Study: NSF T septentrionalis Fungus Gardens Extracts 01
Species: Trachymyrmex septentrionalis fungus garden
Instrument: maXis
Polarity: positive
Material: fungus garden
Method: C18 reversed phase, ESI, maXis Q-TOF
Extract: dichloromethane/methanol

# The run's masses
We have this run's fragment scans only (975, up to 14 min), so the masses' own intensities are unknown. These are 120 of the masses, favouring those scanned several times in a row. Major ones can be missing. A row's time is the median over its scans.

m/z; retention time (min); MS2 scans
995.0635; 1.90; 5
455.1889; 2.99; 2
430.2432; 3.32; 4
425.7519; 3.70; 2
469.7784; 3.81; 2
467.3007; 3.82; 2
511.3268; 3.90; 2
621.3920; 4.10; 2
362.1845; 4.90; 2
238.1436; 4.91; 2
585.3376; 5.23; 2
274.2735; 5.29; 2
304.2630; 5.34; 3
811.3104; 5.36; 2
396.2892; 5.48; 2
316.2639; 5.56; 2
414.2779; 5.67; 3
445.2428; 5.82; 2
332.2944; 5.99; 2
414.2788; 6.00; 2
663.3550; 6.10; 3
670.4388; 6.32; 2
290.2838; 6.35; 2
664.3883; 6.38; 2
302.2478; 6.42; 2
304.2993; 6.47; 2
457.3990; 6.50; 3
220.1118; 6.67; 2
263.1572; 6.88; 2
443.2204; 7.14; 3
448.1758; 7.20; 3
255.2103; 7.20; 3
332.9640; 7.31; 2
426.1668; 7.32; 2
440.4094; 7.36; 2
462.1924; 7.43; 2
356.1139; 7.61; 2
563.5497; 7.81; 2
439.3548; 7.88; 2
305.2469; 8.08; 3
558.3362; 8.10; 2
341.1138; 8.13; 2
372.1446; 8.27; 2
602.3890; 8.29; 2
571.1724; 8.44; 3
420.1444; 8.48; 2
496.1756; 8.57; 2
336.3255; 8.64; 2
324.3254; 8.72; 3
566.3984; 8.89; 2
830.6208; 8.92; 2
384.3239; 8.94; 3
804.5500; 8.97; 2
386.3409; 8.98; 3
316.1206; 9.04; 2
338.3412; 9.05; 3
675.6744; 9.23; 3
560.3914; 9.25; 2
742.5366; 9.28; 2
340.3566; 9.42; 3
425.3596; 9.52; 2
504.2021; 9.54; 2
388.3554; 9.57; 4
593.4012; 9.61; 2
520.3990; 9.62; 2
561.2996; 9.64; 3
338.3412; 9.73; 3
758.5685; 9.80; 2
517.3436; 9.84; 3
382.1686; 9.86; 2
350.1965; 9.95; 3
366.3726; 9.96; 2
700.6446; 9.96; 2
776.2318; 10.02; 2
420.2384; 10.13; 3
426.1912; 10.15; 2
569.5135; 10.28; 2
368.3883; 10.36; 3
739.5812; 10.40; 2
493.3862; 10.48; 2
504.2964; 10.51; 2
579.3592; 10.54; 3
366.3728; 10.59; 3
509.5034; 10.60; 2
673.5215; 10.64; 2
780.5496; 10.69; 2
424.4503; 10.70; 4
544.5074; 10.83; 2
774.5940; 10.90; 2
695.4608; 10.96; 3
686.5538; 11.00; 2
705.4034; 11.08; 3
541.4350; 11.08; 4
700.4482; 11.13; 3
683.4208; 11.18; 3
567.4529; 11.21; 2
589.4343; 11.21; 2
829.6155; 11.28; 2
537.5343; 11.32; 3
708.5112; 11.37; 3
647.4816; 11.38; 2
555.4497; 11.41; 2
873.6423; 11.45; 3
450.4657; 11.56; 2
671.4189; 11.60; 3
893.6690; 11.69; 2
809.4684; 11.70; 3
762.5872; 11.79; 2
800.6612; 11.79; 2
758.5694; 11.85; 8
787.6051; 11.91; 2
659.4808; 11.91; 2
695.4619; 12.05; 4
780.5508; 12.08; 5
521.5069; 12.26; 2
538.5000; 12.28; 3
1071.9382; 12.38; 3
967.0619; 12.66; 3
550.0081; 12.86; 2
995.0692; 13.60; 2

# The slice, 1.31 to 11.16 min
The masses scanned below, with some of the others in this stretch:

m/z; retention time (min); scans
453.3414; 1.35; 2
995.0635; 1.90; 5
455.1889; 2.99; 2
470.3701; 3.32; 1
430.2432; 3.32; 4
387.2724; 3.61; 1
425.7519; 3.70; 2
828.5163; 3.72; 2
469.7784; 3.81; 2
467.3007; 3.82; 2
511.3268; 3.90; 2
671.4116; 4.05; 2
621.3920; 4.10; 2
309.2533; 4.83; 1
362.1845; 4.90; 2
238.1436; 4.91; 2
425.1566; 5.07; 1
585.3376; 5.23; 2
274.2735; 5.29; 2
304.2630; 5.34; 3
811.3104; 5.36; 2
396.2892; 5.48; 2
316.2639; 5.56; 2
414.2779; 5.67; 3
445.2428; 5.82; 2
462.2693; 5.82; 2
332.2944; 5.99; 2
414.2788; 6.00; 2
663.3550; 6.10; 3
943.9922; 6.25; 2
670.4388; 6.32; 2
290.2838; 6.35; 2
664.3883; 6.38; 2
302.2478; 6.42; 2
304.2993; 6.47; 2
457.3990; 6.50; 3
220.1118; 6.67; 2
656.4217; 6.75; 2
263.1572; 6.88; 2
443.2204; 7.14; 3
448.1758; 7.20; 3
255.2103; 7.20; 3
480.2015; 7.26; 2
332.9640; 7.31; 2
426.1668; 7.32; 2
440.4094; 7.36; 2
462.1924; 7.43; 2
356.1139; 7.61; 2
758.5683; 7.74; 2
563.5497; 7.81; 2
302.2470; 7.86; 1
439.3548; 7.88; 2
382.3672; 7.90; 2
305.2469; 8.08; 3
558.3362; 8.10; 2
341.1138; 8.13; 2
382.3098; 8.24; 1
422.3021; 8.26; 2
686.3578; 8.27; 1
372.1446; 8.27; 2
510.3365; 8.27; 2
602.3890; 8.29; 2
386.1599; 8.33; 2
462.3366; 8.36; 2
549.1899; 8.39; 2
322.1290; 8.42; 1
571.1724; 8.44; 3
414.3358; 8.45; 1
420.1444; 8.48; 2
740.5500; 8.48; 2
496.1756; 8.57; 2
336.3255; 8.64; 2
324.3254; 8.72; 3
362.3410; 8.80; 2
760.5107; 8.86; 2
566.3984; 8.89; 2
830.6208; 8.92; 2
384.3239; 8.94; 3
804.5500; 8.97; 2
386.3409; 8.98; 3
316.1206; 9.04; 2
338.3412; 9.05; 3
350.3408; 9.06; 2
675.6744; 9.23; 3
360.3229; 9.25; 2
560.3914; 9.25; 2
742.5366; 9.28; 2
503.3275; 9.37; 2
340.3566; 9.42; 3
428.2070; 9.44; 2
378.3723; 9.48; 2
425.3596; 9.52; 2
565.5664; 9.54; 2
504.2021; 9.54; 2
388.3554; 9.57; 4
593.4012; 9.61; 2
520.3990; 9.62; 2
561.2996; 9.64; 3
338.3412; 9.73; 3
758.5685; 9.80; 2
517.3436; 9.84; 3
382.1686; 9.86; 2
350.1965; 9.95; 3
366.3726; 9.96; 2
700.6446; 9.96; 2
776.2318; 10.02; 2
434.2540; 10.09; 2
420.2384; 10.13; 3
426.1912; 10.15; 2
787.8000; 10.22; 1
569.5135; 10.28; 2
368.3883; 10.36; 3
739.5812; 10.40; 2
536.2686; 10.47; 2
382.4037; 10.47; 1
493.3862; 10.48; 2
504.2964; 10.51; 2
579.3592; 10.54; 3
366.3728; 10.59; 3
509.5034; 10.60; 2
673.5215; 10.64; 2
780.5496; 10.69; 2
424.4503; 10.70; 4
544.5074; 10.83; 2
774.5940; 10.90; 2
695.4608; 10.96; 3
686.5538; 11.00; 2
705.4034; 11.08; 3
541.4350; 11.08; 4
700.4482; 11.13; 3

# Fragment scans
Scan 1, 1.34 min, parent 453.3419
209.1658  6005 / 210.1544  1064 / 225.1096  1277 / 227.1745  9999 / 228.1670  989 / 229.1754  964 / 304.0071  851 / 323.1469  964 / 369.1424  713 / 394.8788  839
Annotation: Tentative composition C24H45N4O4+. This scan alone may not settle the call.
Fragment ions:
- 227.1745 C12H23N2O2+
- 225.1096 C10H15N3O3+•

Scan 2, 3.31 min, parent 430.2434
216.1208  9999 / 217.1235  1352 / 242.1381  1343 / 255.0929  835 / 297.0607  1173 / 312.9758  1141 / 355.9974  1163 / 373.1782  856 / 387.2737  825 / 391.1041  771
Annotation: Tentative composition C21H36NO8+. This scan alone may not settle the call. Some main peaks are unassigned, so the spectrum may be mixed.

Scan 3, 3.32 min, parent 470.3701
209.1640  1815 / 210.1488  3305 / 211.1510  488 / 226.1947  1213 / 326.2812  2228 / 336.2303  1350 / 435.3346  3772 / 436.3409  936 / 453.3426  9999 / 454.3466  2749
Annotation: Ion C24H48N5O4+, likely [M+NH4]+ of C24H44N4O4; structure open.
Structure candidates for C24H44N4O4 [M+NH4]+, most likely first:
- O=C1CCCCC(=O)NCCCCCCNC(=O)CCCCC(=O)NCCCCCCN1, p=0.45
- O=C1CCCCCNC(=O)CCCCCNC(=O)CCCCCNC(=O)CCCCCN1, p=0.05
- none of these, p=0.50
Fragment ions:
- 453.3426 C24H45N4O4+ (NH3 lost)
- 435.3346 C24H43N4O3+ (H2O + NH3 lost)
- 336.2303 C20H32O4+•
- 210.1488 C12H20NO2+
- 209.1640 C12H21N2O+

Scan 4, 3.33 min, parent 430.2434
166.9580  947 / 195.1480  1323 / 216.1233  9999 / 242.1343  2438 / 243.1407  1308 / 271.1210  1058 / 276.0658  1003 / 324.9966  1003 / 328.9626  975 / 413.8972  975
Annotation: [M+H]+ of C21H35NO8; best candidate, uncertain: COC(=O)CCC(=O)OCCN1C(C)(C)CC(OC(=O)CCC(=O)OC)CC1(C)C. This scan alone may not settle the call.
Structure candidates for C21H35NO8 [M+H]+, most likely first:
- COC(=O)CCC(=O)OCCN1C(C)(C)CC(OC(=O)CCC(=O)OC)CC1(C)C, p=0.61
- none of these, p=0.39
Fragment ions:
- 216.1233 C10H18NO4+

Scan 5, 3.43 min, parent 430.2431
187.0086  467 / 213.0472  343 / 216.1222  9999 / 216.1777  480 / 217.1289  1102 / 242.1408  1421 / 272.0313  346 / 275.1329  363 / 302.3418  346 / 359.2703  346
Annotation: Tentative composition C21H36NO8+. This scan alone may not settle the call.
Fragment ions:
- 216.1222 C10H18NO4+

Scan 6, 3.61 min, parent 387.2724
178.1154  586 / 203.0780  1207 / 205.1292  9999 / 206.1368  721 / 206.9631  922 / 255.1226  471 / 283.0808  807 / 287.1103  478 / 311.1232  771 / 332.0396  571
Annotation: Tentative composition C20H36N4NaO2+. This scan alone may not settle the call.

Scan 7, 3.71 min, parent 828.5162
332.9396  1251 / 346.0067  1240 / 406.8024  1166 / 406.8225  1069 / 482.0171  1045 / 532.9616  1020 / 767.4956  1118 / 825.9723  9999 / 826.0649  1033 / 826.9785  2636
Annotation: Tentative composition C36H78NO19+. This scan alone may not settle the call. Some main peaks are unassigned, so the spectrum may be mixed.

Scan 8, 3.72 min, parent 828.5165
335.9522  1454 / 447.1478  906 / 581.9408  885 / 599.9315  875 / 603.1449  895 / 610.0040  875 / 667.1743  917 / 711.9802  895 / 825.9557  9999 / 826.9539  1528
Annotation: Tentative composition C36H78NO19+. This scan alone may not settle the call. Some main peaks are unassigned, so the spectrum may be mixed.

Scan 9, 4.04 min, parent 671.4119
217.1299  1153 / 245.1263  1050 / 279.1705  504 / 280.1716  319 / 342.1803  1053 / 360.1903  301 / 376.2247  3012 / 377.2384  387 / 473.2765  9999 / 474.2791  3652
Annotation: Tentatively CC(C)CC(NC(=O)C(Cc1ccccc1)NC(=O)C1CCCN1C(=O)C1CCCN1C(=O)C(NC(=O)C(N)C(C)C)C(C)C)C(=O)O or a related isomer (C35H54N6O7, [M+H]+).
Fragment ions:
- 473.2765 C25H37N4O5+ (C10H18N2O2 lost)
- 342.1803 C19H24N3O3+
- 279.1705 C15H23N2O3+
- 217.1299 C8H17N4O3+

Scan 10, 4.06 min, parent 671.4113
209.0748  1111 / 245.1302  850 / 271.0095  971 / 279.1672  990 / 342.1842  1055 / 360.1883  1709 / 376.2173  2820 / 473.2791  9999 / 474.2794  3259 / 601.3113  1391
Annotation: Tentative composition C35H55N6O7+.
Structure candidates for C35H54N6O7 [M+H]+, most likely first:
- CC(C)CC(NC(=O)C(Cc1ccccc1)NC(=O)C1CCCN1C(=O)C1CCCN1C(=O)C(NC(=O)C(N)C(C)C)C(C)C)C(=O)O, p=0.15
- none of these, p=0.85
Fragment ions:
- 474.2794 C20H38N6O7+•
- 473.2791 C27H39NO6+•
- 376.2173 C15H30N5O6+
- 360.1883 C14H26N5O6+
- 342.1842 C24H24NO+

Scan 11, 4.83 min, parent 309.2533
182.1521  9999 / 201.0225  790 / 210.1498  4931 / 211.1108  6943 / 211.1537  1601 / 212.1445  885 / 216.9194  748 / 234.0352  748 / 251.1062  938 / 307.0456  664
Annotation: The ion is C18H33N2O2+. This scan alone may not settle the call.

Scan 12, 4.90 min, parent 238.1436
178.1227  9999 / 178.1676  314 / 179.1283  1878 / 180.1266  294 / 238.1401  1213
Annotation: Ion C13H20NO3+, likely [M+H]+ of C13H19NO3; structure open. This scan alone may not settle the call.
Fragment ions:
- 178.1227 C11H16NO+ (C2H4O2 lost)

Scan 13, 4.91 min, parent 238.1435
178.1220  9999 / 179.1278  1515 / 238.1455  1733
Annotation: Ion C13H20NO3+, likely [M+H]+ of C13H19NO3; structure open.
Fragment ions:
- 238.1455 C13H20NO3+ precursor
- 178.1220 C11H16NO+ (C2H4O2 lost)

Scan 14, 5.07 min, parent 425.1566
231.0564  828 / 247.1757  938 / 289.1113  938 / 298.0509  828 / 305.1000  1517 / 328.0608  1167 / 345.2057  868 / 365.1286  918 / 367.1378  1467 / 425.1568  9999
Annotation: Tentative composition C22H26NaO7+. This scan alone may not settle the call.

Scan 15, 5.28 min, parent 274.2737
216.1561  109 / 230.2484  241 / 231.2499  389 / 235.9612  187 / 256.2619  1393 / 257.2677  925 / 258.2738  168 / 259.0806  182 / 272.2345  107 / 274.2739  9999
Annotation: The ion is C16H36NO2+. This scan alone may not settle the call.

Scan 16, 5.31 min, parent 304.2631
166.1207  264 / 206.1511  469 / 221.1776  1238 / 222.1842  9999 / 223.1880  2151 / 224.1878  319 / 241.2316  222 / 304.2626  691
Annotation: Ion C20H34NO+, likely [M+H]+ of C20H33NO; structure open.
Structure candidates for C20H33NO [M+H]+, most likely first:
- 2,4-ditert-butyl-6-(cyclohexylamino)phenol, CC(C)(C)c1cc(NC2CCCCC2)c(O)c(C(C)(C)C)c1, p=0.22
- CC(C)(C)c1cc(NC2CCCCC2)cc(C(C)(C)C)c1O (in silico), p=0.09
- none of these, p=0.69
Fragment ions:
- 304.2626 C20H34NO+ precursor
- 222.1842 C14H24NO+ (C6H10 lost)
- 221.1776 C14H23NO+•

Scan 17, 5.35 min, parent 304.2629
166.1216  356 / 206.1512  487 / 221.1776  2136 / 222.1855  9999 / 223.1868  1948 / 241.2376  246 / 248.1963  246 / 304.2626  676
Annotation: Formula candidates: C20H34NO+, score 0.78. If right, neutral C20H33NO, [M+H]+. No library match.

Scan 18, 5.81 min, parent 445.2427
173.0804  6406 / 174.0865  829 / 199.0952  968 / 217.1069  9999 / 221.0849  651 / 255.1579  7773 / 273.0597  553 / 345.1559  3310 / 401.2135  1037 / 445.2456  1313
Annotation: The ion is C22H37O9+. Another ion of the same compound would help confirm this.
Fragment ions:
- 445.2456 C22H37O9+ precursor
- 273.0597 C11H13O8+ (C11H24O lost)
- 255.1579 C14H23O4+ (C8H14O5 lost)
- 217.1069 C10H17O5+
- 173.0804 C8H13O4+

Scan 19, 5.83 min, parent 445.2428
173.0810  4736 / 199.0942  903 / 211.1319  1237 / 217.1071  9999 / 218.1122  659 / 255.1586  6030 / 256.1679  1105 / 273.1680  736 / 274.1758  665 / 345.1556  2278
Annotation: The ion is C22H37O9+. Another ion of the same compound would help confirm this.
Fragment ions:
- 345.1556 C16H25O8+ (C6H12O lost)
- 255.1586 C14H23O4+ (C8H14O5 lost)
- 217.1071 C10H17O5+
- 211.1319 C12H19O3+
- 173.0810 C8H13O4+

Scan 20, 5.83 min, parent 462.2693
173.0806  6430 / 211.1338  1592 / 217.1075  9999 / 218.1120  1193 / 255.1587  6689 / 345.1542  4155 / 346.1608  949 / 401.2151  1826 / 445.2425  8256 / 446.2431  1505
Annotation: Ion C22H40NO9+, likely [M+NH4]+ of C22H36O9; structure open.
Fragment ions:
- 445.2425 C22H37O9+ (NH3 lost)
- 401.2151 C20H33O8+ (C2H7NO lost)
- 345.1542 C16H25O8+ (C6H15NO lost)
- 255.1587 C14H23O4+
- 217.1075 C10H17O5+
- 173.0806 C8H13O4+

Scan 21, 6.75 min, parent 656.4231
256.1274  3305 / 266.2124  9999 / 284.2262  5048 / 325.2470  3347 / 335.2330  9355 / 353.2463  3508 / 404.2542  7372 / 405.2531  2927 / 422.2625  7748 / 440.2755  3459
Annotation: Ion C32H58N5O9+, likely [M+H]+ of C32H57N5O9; structure open.
Structure candidates for C32H57N5O9 [M+H]+, most likely first:
- Stephensiolide G, CCCCCCCCCCCC(=O)NC1C(=O)NC(CO)C(=O)NC(CO)C(=O)NC(C(C)C)C(=O)NC(C(C)C)C(=O)OC1C, p=0.18
- none of these, p=0.82
Fragment ions:
- 440.2755 C22H38N3O6+
- 404.2542 C22H34N3O4+
- 353.2463 C24H33O2+
- 335.2330 C19H31N2O3+
- 266.2124 C16H28NO2+

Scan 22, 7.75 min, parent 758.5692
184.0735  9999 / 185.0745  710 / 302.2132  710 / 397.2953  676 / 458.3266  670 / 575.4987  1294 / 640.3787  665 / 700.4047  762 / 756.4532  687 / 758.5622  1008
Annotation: PC 34:2, C42H80NO8P, [M+H]+; phosphatidylcholine by its class-specific fragments.
Fragment ions:
- 758.5622 C42H81NO8P+ precursor
- 397.2953 C23H41O5+
- 184.0735 C5H15NO4P+

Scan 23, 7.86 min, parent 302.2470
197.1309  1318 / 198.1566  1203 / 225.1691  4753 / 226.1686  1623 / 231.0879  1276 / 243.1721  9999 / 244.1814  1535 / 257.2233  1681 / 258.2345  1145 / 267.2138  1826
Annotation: Tentative composition C20H32NO+. Another ion of the same compound would help confirm this.

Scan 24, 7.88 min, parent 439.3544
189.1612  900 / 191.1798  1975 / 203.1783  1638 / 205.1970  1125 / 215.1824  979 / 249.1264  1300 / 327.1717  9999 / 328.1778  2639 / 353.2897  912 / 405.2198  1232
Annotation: The ion is C30H47O2+. This scan alone may not settle the call. Some main peaks are unassigned, so the spectrum may be mixed.

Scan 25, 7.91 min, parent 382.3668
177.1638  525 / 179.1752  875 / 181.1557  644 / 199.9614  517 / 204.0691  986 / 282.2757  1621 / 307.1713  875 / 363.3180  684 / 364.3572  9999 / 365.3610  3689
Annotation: The ion is C24H48NO2+.
Fragment ions:
- 364.3572 C24H46NO+ (H2O lost)
- 177.1638 C13H21+

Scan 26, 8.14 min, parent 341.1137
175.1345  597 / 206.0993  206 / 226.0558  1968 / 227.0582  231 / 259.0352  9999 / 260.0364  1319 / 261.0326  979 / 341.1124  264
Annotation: Ion C19H21N2S2+, likely [M+H]+ of C19H20N2S2; structure open. Likely class: Benzothiazoles.
Fragment ions:
- 341.1124 C19H21N2S2+ precursor
- 259.0352 C13H11N2S2+ (C6H10 lost)
- 226.0558 C13H10N2S+•

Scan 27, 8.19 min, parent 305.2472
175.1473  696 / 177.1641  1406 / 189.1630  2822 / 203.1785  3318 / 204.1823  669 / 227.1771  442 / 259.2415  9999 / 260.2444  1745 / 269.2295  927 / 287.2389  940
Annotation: Ion C20H33O2+, likely [M+H]+ of C20H32O2; structure open.
Structure candidates for C20H32O2 [M+H]+, most likely first:
- 8(14)-Abietenic acid, CC(C)C1C=C2CCC3C(C)(C(=O)O)CCCC3(C)C2CC1, p=0.31
- Dihydroisopimaric acid, CCC1(C)CCC2C(=CCC3C(C)(C(=O)O)CCCC23C)C1, p=0.09
- C=CC(C)CCC1(C)C(C)CCC2C3(C)CCCC21OC3=O, p=0.03
- none of these, p=0.57
Fragment ions:
- 259.2415 C19H31+ (CH2O2 lost)
- 203.1785 C15H23+ (C5H10O2 lost)
- 189.1630 C14H21+ (C6H12O2 lost)
- 177.1641 C13H21+ (C7H12O2 lost)
- 175.1473 C13H19+ (C7H14O2 lost)

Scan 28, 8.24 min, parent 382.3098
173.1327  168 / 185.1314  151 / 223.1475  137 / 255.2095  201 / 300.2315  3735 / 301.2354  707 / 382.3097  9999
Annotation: The ion is C26H40NO+. Likely class: Prenol lipids.
Fragment ions:
- 382.3097 C26H40NO+ precursor
- 300.2315 C20H30NO+ (C6H10 lost)
- 255.2095 C19H27+ (C7H13NO lost)
- 185.1314 C14H17+ (C12H23NO lost)
- 173.1327 C13H17+

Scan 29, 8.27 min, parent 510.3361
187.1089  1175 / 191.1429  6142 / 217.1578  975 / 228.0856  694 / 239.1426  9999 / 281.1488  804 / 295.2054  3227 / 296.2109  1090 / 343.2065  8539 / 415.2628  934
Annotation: Ion C35H44NO2+, likely [M+NH4]+ of C35H40O2; structure open.
Fragment ions:
- 415.2628 C29H35O2+ (C6H9N lost)
- 343.2065 C25H27O+ (C10H17NO lost)
- 295.2054 C21H27O+
- 239.1426 C17H19O+
- 217.1578 C15H21O+
- 191.1429 C13H19O+

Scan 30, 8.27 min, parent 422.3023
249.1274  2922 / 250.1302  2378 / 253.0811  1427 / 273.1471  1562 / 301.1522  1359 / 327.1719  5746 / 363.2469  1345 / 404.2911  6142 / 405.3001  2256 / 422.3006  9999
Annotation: Neutral losses: H2O to 404.2911. No formula scored well. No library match.

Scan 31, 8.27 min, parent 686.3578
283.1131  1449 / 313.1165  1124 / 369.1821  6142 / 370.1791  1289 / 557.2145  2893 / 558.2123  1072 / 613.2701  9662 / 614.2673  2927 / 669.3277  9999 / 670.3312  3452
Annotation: Ion C34H58NO9P2+, likely [M+NH4]+ of C34H54O9P2; structure open. This scan alone may not settle the call.
Fragment ions:
- 669.3277 C34H55O9P2+ (NH3 lost)
- 613.2701 C30H47O9P2+ (C4H11N lost)
- 558.2123 C26H40O9P2+•
- 369.1821 C19H30O5P+

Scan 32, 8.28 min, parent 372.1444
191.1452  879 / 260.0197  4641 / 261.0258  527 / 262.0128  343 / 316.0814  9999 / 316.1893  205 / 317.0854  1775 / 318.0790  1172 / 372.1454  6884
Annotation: Ion C21H26NOS2+, likely [M+H]+ of C21H25NOS2; structure open.
Structure candidates for C21H25NOS2 [M+H]+, most likely first:
- CC(C)(C)c1cc(Sc2nc3ccccc3s2)cc(C(C)(C)C)c1O (in silico), p=0.19
- CC(C)(C)c1cc(Sc2nc3ccccc3s2)c(O)c(C(C)(C)C)c1 (in silico), p=0.04
- none of these, p=0.77
Fragment ions:
- 372.1454 C21H26NOS2+ precursor
- 316.0814 C17H18NOS2+ (C4H8 lost)
- 260.0197 C13H10NOS2+ (C8H16 lost)

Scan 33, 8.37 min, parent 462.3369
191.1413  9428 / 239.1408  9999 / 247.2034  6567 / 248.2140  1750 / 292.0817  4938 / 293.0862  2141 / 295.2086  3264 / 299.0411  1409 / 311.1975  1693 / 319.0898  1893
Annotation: Tentative composition C31H44NO2+. This scan alone may not settle the call.

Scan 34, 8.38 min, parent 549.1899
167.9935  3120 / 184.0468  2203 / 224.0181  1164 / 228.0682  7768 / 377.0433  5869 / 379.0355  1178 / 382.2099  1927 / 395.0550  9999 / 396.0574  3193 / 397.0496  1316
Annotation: Tentative composition C27H37N2O4S3+.
Fragment ions:
- 395.0550 C17H19N2O3S3+ (C10H18O lost)
- 379.0355 C17H17NO3S3+•
- 377.0433 C17H17N2O2S3+ (C10H20O2 lost)
- 228.0682 C10H14NO3S+
- 184.0468 C5H14NO2S2+
- 167.9935 C7H6NS2+

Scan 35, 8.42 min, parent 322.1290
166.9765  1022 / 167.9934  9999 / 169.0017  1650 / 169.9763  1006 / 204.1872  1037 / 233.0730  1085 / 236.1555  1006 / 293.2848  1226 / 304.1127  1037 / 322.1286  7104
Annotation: Formula candidates: C17H24NOS2+, score 0.08. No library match.

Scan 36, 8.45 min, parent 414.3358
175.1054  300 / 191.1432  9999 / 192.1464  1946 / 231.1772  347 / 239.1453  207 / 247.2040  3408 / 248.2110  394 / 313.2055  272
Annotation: Tentative composition C27H44NO2+. This scan alone may not settle the call.
Fragment ions:
- 191.1432 C13H19O+

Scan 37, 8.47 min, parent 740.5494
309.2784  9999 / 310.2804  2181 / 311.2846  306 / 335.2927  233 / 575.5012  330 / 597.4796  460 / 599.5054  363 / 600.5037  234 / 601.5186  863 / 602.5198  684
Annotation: Ion C38H78NO12+, likely [M+NH4]+ of C38H74O12; structure open. This scan alone may not settle the call.
Structure candidates for C38H74O12 [M+NH4]+, most likely first:
- CCCCCCCCC=CCCCCCCCC(=O)OCCOCCOCCOCCOCCOCCOCCOCCOCCOCCO (in silico), p=0.18
- none of these, p=0.82
Fragment ions:
- 309.2784 C20H37O2+

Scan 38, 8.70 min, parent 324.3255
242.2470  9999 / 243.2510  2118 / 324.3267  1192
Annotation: Ion C21H42NO+, likely [M+H]+ of C21H41NO; structure open.
Structure candidates for C21H41NO [M+H]+, most likely first:
- CCCCCCCCCCCCCCC(=O)NC1CCCCC1 (in silico), p=0.10
- none of these, p=0.90
Fragment ions:
- 324.3267 C21H42NO+ precursor
- 242.2470 C15H32NO+ (C6H10 lost)

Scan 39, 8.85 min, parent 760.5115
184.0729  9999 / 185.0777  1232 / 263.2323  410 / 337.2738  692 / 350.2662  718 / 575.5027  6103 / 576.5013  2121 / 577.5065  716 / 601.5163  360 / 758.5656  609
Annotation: Lipid: PS 34:2 (C40H74NO10P, [M+H]+).
Fragment ions:
- 575.5027 C37H67O4+ (C3H8NO6P lost)
- 337.2738 C21H37O3+

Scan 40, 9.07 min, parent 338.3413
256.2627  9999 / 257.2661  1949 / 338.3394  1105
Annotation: The ion is C22H44NO+.
Structure candidates for C22H43NO [M+H]+, most likely first:
- N-cyclohexylhexadecanamide, CCCCCCCCCCCCCCCC(=O)NC1CCCCC1, p=0.26
- none of these, p=0.74
Fragment ions:
- 338.3394 C22H44NO+ precursor
- 256.2627 C16H34NO+ (C6H10 lost)

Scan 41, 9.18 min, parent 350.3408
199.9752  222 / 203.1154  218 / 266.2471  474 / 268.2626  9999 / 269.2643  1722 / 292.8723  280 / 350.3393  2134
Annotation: The ion is C23H44NO+.
Fragment ions:
- 350.3393 C23H44NO+ precursor
- 268.2626 C17H34NO+ (C6H10 lost)
- 266.2471 C17H32NO+ (C6H12 lost)

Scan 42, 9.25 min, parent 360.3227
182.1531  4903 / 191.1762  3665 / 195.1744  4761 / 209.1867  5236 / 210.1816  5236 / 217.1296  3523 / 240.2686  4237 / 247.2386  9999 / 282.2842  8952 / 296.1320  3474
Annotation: The ion is C22H43NNaO+. Another ion of the same compound would help confirm this.

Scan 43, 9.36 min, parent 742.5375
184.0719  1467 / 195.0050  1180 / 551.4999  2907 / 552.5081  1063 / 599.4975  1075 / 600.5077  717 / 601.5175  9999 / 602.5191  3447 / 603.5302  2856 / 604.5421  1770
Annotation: The ion is C41H77NO8P+. Likely class: Glycerophospholipids.
Fragment ions:
- 601.5175 C39H69O4+ (C2H8NO4P lost)
- 195.0050 C5H8O6P+

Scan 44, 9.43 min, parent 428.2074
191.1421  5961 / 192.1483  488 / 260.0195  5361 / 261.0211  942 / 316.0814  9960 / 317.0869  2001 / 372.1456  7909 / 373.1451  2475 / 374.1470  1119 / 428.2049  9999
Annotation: Ion C25H34NOS2+, likely [M+H]+ of C25H33NOS2; structure open. Likely class: Benzothiazoles.
Fragment ions:
- 428.2049 C25H34NOS2+ precursor
- 372.1456 C21H26NOS2+ (C4H8 lost)
- 316.0814 C17H18NOS2+ (C8H16 lost)
- 260.0195 C13H10NOS2+ (C12H24 lost)
- 191.1421 C13H19O+

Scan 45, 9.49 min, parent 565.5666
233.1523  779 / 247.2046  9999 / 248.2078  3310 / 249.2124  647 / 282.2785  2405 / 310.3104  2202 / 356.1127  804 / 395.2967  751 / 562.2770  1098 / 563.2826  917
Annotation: Ion C36H73N2O2+, likely [M+H]+ of C36H72N2O2; structure open.
Structure candidates for C36H72N2O2 [M+H]+, most likely first:
- N-[2-(hexadecanoylamino)ethyl]octadecanamide, CCCCCCCCCCCCCCCCCC(=O)NCCNC(=O)CCCCCCCCCCCCCCC, p=0.46
- none of these, p=0.54
Fragment ions:
- 310.3104 C20H40NO+
- 282.2785 C18H36NO+
- 247.2046 C17H27O+

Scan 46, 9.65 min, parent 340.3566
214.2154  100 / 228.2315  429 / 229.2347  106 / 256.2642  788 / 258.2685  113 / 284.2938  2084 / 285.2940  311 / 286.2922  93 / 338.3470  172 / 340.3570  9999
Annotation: Ion C22H46NO+, likely [M+H]+ of C22H45NO; structure open.
Fragment ions:
- 340.3570 C22H46NO+ precursor
- 284.2938 C18H38NO+ (C4H8 lost)
- 256.2642 C16H34NO+ (C6H12 lost)
- 228.2315 C14H30NO+ (C8H16 lost)
- 214.2154 C13H28NO+ (C9H18 lost)

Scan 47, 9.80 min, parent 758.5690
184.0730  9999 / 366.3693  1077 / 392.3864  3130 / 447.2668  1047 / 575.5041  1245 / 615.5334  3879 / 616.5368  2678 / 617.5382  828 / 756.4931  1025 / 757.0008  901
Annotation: Level 3: PC 34:2 | C42H80NO8P | [M+H]+.
Fragment ions:
- 615.5334 C40H71O4+
- 575.5041 C37H67O4+ (C5H14NO4P lost)
- 184.0730 C5H15NO4P+

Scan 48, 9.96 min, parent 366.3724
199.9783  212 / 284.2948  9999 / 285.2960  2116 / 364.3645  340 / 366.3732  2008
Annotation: Ion C24H48NO+, likely [M+H]+ of C24H47NO; structure open.
Structure candidates for C24H47NO [M+H]+, most likely first:
- N-cyclohexyloctadecanamide, CCCCCCCCCCCCCCCCCC(=O)NC1CCCCC1, p=0.47
- none of these, p=0.53
Fragment ions:
- 366.3732 C24H48NO+ precursor
- 284.2948 C18H38NO+ (C6H10 lost)

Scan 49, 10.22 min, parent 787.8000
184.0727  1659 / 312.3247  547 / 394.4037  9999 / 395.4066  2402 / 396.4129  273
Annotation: Tentative composition C52H103N2O2+. Another ion of the same compound would help confirm this.
Fragment ions:
- 394.4037 C26H52NO+
- 312.3247 C20H42NO+

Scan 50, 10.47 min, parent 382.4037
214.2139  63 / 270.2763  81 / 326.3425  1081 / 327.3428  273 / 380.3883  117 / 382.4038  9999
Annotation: Ion C25H52NO+, likely [M+H]+ of C25H51NO; structure open.
Fragment ions:
- 382.4038 C25H52NO+ precursor
- 326.3425 C21H44NO+ (C4H8 lost)

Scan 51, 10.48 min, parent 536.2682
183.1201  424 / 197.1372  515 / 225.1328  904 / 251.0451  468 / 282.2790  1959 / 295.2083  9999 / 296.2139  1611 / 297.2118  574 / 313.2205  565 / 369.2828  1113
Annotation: Formula candidates: C28H42NO7S+, score 0.11. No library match.

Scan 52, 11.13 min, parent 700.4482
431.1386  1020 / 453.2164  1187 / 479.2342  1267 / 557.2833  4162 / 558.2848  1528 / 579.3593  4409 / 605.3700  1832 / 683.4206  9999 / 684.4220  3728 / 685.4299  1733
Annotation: C37H63N3NaO8+ fits the precursor's mass; [M+Na]+ of C37H63N3O8. Structure not assigned.
Fragment ions:
- 685.4299 C36H60N3NaO8+•
- 683.4206 C37H60N2NaO8+ (NH3 lost)
- 579.3593 C29H52N2NaO8+ (C8H11N lost)
- 557.2833 C28H42N2NaO8+ (C9H21N lost)
- 479.2342 C22H36N2NaO8+

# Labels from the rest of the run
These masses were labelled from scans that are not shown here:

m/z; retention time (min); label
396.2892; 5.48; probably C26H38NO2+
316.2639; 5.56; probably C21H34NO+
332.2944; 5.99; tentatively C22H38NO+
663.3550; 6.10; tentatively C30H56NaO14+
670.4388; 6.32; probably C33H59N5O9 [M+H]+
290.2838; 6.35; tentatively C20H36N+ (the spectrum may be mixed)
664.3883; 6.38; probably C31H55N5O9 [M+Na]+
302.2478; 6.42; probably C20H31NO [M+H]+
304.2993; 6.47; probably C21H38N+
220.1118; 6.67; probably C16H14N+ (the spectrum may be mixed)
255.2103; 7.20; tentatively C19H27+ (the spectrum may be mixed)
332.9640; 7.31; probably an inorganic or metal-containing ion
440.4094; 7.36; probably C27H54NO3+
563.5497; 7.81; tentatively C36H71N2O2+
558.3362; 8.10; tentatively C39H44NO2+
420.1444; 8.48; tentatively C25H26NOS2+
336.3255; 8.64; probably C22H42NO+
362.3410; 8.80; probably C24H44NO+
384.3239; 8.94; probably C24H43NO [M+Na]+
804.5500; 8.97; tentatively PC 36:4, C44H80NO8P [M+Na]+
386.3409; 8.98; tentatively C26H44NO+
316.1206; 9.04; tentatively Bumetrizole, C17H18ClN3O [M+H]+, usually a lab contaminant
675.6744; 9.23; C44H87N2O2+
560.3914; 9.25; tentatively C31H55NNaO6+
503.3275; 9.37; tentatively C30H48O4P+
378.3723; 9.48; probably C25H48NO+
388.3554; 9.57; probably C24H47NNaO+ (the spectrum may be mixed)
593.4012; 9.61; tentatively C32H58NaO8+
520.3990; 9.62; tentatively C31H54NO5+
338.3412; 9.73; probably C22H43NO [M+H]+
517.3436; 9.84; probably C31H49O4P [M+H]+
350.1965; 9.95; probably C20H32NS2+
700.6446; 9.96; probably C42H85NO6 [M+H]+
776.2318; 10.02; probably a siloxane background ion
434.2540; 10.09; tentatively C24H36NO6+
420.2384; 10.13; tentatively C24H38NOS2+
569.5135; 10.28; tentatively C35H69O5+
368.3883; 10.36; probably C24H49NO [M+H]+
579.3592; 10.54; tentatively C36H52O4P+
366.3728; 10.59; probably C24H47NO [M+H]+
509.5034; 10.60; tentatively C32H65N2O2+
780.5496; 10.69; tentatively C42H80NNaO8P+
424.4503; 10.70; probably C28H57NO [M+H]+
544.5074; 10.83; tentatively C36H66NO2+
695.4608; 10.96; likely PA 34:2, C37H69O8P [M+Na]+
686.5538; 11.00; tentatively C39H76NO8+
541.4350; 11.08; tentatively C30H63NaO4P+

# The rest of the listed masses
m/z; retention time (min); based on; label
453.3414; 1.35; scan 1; tentatively C24H45N4O4+
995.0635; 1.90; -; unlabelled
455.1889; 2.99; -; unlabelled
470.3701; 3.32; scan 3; probably C24H44N4O4 [M+NH4]+
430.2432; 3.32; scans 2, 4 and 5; tentatively COC(=O)CCC(=O)OCCN1C(C)(C)CC(OC(=O)CCC(=O)OC)CC1(C)C, C21H35NO8 [M+H]+, usually a lab contaminant
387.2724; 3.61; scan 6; tentatively C20H36N4NaO2+
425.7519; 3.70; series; likely an ethoxylated polymer, one of a series with steps of C2H4O
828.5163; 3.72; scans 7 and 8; tentatively C36H78NO19+ (the spectrum may be mixed)
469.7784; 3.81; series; likely an ethoxylated polymer, one of a series with steps of C2H4O
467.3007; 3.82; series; likely an ethoxylated polymer, one of a series with steps of C2H4O
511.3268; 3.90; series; likely an ethoxylated polymer, one of a series with steps of C2H4O
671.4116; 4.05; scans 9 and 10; tentatively CC(C)CC(NC(=O)C(Cc1ccccc1)NC(=O)C1CCCN1C(=O)C1CCCN1C(=O)C(NC(=O)C(N)C(C)C)C(C)C)C(=O)O or an isomer, C35H54N6O7 [M+H]+
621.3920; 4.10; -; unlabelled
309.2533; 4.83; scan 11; probably C18H33N2O2+
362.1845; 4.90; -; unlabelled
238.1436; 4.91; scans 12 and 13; probably C13H19NO3 [M+H]+
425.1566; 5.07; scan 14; tentatively C22H26NaO7+
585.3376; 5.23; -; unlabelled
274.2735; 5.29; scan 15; probably C16H36NO2+
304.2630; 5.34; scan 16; probably C20H33NO [M+H]+
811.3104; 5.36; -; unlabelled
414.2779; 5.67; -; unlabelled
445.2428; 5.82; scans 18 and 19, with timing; probably [M+H]+ of the molecule that gives 462.2693 (C22H36O9)
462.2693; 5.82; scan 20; probably C22H36O9 [M+NH4]+
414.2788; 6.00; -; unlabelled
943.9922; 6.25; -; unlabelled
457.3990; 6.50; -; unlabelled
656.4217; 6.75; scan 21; probably C32H57N5O9 [M+H]+
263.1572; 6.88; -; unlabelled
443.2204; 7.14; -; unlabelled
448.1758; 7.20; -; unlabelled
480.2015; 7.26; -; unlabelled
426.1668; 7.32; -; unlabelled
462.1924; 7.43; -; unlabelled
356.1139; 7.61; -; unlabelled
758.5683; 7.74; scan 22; PC 34:2, C42H80NO8P [M+H]+
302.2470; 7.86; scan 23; tentatively C20H32NO+
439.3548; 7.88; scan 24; probably C30H47O2+ (the spectrum may be mixed)
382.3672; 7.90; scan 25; C24H48NO2+
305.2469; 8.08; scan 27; probably C20H32O2 [M+H]+
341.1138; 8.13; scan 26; probably C19H20N2S2 [M+H]+
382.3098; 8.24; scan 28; C26H40NO+
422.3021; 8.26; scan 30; unlabelled
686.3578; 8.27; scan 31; probably C34H54O9P2 [M+NH4]+
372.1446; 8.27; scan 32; probably C21H25NOS2 [M+H]+
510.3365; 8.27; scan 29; probably C35H40O2 [M+NH4]+
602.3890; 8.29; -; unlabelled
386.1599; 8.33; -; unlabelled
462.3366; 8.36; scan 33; tentatively C31H44NO2+
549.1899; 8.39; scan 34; tentatively C27H37N2O4S3+
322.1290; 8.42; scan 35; unlabelled
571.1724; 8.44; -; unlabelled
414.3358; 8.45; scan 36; tentatively C27H44NO2+
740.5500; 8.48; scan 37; probably C38H74O12 [M+NH4]+
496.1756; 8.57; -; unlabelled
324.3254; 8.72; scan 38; probably C21H41NO [M+H]+
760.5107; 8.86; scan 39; PS 34:2, C40H74NO10P [M+H]+
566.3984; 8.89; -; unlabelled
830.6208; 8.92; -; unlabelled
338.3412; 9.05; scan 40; C22H44NO+
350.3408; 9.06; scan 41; C23H44NO+
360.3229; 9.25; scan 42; probably C22H43NNaO+
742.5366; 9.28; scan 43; C41H77NO8P+
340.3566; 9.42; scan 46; probably C22H45NO [M+H]+
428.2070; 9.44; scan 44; probably C25H33NOS2 [M+H]+
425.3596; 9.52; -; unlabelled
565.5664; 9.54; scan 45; probably C36H72N2O2 [M+H]+
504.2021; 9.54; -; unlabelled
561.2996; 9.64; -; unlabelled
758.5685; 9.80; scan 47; PC 34:2, C42H80NO8P [M+H]+
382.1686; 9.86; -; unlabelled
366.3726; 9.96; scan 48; probably C24H47NO [M+H]+
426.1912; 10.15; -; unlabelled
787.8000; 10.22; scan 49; tentatively C52H103N2O2+
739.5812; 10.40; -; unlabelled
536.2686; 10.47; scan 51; unlabelled
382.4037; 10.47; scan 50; probably C25H51NO [M+H]+
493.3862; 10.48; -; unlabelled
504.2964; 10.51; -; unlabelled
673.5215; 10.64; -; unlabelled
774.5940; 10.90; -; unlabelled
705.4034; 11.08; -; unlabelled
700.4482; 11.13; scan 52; probably C37H63N3O8 [M+Na]+

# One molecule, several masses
- At 5.82 min, 2 masses probably come from one molecule, C22H36O9: 462.2693 [M+NH4]+ and 445.2428 [M+H]+.